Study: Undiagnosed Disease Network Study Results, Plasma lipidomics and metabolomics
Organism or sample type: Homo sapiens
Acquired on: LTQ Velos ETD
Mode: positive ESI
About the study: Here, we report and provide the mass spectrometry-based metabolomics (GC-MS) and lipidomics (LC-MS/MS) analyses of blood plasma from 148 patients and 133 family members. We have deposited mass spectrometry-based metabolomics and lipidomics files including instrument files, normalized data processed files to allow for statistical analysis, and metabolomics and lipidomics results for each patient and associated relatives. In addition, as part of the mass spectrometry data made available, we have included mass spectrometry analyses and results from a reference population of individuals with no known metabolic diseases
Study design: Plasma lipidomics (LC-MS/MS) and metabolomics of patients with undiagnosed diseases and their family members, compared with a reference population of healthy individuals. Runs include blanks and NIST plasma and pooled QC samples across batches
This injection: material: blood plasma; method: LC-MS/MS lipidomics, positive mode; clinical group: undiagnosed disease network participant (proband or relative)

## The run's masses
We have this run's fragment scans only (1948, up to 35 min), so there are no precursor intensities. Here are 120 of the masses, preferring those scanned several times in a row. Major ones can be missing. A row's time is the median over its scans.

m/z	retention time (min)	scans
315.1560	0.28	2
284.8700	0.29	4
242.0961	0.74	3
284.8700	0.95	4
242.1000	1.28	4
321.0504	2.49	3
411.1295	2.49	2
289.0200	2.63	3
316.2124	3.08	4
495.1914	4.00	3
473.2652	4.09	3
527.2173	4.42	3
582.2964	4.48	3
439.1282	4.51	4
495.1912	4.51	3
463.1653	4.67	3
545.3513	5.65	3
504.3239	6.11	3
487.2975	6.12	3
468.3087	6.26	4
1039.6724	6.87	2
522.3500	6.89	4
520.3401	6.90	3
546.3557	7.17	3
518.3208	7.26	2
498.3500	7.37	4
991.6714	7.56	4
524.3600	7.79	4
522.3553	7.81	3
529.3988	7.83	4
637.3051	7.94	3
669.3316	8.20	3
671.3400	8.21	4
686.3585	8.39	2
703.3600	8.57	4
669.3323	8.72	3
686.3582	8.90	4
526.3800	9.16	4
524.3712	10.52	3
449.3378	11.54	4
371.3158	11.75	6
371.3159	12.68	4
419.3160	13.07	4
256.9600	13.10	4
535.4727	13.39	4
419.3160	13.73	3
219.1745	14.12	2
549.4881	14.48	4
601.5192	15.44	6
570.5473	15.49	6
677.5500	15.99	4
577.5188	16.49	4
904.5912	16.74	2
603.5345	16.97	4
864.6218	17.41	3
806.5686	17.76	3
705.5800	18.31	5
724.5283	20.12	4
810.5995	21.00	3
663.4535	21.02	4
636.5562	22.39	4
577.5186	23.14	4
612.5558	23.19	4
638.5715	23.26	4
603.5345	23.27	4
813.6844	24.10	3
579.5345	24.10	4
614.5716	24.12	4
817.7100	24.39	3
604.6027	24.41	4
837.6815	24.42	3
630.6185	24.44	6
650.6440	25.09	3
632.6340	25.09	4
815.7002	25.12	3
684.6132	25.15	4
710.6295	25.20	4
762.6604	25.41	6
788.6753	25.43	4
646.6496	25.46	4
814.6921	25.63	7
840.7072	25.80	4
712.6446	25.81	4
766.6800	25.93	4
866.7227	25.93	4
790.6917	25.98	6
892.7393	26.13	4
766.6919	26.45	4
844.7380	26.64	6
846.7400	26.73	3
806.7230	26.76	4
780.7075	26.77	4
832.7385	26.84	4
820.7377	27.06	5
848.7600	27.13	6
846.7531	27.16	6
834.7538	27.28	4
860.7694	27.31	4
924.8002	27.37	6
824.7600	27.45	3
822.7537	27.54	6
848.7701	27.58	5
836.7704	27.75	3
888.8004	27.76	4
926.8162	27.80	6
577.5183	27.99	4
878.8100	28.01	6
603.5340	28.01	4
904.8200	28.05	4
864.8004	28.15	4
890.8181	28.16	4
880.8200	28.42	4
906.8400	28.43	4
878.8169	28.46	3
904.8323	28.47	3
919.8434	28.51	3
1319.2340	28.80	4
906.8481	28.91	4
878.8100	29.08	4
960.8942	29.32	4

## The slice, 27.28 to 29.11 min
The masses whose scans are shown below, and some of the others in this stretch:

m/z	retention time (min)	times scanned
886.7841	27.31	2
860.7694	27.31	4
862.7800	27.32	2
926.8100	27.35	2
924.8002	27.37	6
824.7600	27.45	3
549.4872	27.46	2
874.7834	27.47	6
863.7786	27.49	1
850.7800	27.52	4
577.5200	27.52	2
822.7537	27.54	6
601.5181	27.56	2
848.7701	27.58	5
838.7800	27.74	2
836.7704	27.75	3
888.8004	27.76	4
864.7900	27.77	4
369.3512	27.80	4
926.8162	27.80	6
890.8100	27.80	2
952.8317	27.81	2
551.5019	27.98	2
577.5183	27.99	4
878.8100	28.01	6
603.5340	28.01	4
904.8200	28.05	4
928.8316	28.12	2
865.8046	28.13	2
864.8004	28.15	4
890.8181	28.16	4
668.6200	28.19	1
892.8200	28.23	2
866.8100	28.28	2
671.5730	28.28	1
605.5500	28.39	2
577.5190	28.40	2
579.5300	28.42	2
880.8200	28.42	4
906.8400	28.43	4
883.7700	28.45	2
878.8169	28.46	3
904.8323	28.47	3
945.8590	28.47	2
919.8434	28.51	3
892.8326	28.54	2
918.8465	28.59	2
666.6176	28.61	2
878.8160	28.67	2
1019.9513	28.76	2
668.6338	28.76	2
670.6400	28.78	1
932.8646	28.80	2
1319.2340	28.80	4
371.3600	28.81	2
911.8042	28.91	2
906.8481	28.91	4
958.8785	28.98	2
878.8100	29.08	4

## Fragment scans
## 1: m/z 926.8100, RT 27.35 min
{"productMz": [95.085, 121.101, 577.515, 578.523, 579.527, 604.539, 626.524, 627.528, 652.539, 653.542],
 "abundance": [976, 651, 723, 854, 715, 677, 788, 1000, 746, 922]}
The ion is C59H106NO6+. Class: Glycerolipids. The selected precursor is its M+2 isotope peak.

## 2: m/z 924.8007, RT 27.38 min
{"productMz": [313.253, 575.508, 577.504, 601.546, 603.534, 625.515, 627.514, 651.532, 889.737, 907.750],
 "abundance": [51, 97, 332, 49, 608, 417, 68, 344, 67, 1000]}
The ion is C59H106NO6+. A better scan would help confirm this.

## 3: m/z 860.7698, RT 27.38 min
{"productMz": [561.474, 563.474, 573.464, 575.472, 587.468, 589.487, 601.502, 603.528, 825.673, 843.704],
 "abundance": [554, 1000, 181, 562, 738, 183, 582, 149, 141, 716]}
Ion formula probably C54H102NO6+. Much of the strong signal is not assigned to this ion.

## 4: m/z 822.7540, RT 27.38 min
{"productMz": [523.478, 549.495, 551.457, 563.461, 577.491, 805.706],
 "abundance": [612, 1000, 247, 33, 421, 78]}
The ion is C51H100NO6+.

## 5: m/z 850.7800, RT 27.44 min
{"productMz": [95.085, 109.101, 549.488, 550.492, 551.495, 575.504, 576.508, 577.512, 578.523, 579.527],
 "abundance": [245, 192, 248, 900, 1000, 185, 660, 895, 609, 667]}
By mass alone: 109.101 C8H13+, 95.085 C7H11+.

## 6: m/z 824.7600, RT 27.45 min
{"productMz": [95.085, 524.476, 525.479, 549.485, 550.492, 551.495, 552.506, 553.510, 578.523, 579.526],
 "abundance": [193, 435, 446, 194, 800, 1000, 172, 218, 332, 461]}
Ion formula probably C51H100NO6+. The selected precursor is its M+2 isotope peak.

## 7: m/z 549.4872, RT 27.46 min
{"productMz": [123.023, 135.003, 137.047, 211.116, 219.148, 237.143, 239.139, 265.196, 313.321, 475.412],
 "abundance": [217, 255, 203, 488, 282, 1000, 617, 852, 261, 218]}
The ion is C35H65O4+. A better scan would help confirm this. Much of the strong signal is not assigned to this ion.

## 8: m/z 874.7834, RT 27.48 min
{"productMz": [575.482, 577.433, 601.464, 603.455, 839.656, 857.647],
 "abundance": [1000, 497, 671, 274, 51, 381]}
Ion formula probably C55H104NO6+. Much of the strong signal is not assigned to this ion.

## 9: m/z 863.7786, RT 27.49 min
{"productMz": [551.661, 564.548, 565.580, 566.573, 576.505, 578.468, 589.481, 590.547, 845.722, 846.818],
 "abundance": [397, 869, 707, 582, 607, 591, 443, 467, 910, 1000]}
Ion formula probably C53H103N2O6+. Another ion of the same compound would help confirm this.

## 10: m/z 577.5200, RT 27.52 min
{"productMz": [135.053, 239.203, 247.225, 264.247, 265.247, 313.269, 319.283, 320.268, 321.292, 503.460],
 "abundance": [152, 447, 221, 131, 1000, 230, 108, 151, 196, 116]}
Ion formula probably C37H69O4+. A better scan would help confirm this. Much of the strong signal is not assigned to this ion.

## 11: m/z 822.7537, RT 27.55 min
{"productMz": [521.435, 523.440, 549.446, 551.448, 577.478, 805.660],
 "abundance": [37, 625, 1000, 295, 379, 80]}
Ion formula probably C51H100NO6+. A better scan would help confirm this. Much of the strong signal is not assigned to this ion.

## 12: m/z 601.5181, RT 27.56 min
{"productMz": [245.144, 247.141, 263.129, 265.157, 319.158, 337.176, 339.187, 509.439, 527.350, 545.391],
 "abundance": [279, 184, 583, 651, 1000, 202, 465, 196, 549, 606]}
Ion formula probably C39H69O4+. A better scan would help confirm this. Much of the strong signal is not assigned to this ion.

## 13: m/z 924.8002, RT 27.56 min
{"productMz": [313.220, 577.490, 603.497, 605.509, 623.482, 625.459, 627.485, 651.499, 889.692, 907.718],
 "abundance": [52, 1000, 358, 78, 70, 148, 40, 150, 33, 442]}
The ion is C59H106NO6+.

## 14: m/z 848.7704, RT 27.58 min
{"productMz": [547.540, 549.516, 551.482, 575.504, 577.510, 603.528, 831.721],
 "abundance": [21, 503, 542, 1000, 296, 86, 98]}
Ion formula probably C53H102NO6+. A better scan would help confirm this.

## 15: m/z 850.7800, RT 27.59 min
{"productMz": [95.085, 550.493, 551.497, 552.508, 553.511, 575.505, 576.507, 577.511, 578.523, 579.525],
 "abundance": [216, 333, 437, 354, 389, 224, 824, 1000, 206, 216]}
Ion formula probably C53H102NO6+. The selected precursor is its M+2 isotope peak.

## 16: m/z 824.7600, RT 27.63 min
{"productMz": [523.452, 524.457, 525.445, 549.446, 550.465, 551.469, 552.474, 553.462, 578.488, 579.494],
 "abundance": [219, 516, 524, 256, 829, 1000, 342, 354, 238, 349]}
Ion formula probably C51H100NO6+. The selected precursor is its M+2 isotope peak.

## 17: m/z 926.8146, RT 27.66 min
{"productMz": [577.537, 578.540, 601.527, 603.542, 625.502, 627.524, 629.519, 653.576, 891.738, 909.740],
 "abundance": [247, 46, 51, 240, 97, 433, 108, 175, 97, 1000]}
The ion is C59H108NO6+.

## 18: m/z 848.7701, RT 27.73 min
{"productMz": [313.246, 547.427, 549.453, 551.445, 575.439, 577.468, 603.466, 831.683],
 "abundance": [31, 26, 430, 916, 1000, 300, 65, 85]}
The ion is C53H102NO6+. A better scan would help confirm this. Much of the strong signal is not assigned to this ion.

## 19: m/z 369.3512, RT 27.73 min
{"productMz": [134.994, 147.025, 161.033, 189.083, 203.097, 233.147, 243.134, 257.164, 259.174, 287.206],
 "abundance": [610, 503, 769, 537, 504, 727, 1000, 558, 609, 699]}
The ion is C27H45+. A better scan would help confirm this. Much of the strong signal is not assigned to this ion.

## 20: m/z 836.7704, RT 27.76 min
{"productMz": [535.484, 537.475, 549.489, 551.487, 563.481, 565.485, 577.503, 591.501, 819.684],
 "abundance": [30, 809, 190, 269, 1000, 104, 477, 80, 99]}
The ion is C52H102NO6+. A better scan would help confirm this.

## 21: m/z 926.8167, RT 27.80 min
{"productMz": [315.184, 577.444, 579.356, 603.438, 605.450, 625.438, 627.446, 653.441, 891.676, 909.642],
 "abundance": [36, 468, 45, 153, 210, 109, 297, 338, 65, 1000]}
The ion is C59H108NO6+. A better scan would help confirm this. Much of the strong signal is not assigned to this ion.

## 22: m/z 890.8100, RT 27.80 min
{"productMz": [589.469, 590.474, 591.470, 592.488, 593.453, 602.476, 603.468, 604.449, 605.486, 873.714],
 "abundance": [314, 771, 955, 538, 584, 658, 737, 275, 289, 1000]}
Ion formula probably C56H106NO6+. The selected precursor is its M+2 isotope peak.

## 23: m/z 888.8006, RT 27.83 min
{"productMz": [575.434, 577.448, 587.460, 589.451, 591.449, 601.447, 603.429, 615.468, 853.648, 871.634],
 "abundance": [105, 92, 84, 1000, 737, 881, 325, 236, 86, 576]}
The ion is C56H106NO6+. A better scan would help confirm this. Much of the strong signal is not assigned to this ion.

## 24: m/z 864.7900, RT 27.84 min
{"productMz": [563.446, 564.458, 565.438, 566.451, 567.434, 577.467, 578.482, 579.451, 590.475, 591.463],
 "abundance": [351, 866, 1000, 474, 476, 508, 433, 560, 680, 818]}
Ion formula probably C54H104NO6+. The selected precursor is its M+2 isotope peak.

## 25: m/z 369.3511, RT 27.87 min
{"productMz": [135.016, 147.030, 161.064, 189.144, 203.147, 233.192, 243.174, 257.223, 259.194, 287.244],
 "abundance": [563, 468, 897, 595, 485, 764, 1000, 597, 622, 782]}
The ion is C27H45+. A better scan would help confirm this. Much of the strong signal is not assigned to this ion.

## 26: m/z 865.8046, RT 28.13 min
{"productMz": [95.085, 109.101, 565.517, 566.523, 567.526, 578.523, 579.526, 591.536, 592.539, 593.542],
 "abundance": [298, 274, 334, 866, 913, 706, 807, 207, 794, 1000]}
Ion formula probably C54H106NO6+. The selected precursor is its M+1 isotope peak.

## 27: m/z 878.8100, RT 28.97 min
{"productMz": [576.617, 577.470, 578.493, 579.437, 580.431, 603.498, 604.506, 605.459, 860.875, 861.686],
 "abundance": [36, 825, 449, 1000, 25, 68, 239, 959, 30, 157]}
Ion formula probably C55H106NO6+. The selected precursor is its M+2 isotope peak.

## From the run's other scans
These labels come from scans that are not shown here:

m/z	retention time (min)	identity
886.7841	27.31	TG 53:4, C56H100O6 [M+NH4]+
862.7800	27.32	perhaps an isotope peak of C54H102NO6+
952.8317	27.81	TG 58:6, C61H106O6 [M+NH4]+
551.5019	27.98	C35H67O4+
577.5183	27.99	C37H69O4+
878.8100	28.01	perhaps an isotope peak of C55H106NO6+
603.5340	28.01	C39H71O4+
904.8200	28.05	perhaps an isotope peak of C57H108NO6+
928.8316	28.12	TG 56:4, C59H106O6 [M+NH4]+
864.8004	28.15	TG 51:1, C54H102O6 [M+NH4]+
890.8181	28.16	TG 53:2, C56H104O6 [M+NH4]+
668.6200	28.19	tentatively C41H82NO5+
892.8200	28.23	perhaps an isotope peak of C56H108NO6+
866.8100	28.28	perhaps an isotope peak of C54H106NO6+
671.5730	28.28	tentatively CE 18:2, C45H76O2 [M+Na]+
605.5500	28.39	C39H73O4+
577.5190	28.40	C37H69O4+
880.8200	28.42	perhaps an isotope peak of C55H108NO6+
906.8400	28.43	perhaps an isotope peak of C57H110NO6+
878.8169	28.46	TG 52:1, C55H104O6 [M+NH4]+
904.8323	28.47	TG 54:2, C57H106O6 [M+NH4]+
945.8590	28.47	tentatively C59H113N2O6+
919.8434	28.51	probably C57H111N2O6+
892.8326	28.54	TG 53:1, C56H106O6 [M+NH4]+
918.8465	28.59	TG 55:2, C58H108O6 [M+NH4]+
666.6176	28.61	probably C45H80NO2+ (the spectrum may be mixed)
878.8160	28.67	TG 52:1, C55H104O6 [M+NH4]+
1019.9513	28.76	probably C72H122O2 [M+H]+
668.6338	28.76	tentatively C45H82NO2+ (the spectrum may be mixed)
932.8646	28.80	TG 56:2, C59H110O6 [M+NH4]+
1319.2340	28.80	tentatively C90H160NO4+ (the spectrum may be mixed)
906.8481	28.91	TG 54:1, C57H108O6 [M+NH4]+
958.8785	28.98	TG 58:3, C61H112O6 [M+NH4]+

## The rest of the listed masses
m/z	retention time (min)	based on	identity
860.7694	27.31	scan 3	tentatively C54H102NO6+ (the spectrum may be mixed)
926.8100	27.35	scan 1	perhaps an isotope peak of C59H106NO6+
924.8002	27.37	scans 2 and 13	probably C59H106NO6+
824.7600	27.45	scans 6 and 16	perhaps an isotope peak of C51H100NO6+
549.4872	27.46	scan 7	probably C35H65O4+ (the spectrum may be mixed)
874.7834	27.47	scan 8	tentatively C55H104NO6+ (the spectrum may be mixed)
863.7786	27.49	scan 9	tentatively C53H103N2O6+
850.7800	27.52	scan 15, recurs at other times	perhaps an isotope peak of C53H102NO6+ (perhaps background, or a peak's tail)
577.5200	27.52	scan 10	tentatively C37H69O4+ (the spectrum may be mixed)
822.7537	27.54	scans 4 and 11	probably C51H100NO6+
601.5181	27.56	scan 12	tentatively C39H69O4+ (the spectrum may be mixed)
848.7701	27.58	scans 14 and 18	tentatively C53H102NO6+
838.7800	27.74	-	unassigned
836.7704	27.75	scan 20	probably C52H102NO6+
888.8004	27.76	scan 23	probably C56H106NO6+ (the spectrum may be mixed)
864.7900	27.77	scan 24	perhaps an isotope peak of C54H104NO6+
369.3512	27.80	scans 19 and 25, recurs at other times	probably C27H45+ (the spectrum may be mixed) (perhaps background, or a peak's tail)
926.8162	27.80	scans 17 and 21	probably C59H108NO6+
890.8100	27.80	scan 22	perhaps an isotope peak of C56H106NO6+
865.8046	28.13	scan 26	perhaps an isotope peak of C54H106NO6+
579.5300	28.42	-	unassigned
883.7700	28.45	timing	probably [M+Na]+ of the molecule that gives 878.8169 (TG 52:1)
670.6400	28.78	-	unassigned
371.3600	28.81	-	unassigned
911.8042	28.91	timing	probably [M+Na]+ of the molecule that gives 906.8481 (TG 54:1)
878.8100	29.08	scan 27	perhaps an isotope peak of C55H106NO6+

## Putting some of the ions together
- At 28.46 min, 2 masses probably come from one molecule, TG 52:1 (C55H104O6): 878.8169 [M+NH4]+ and 883.7700 [M+Na]+.
- At 28.91 min, 2 masses probably come from one molecule, TG 54:1 (C57H108O6): 906.8481 [M+NH4]+ and 911.8042 [M+Na]+.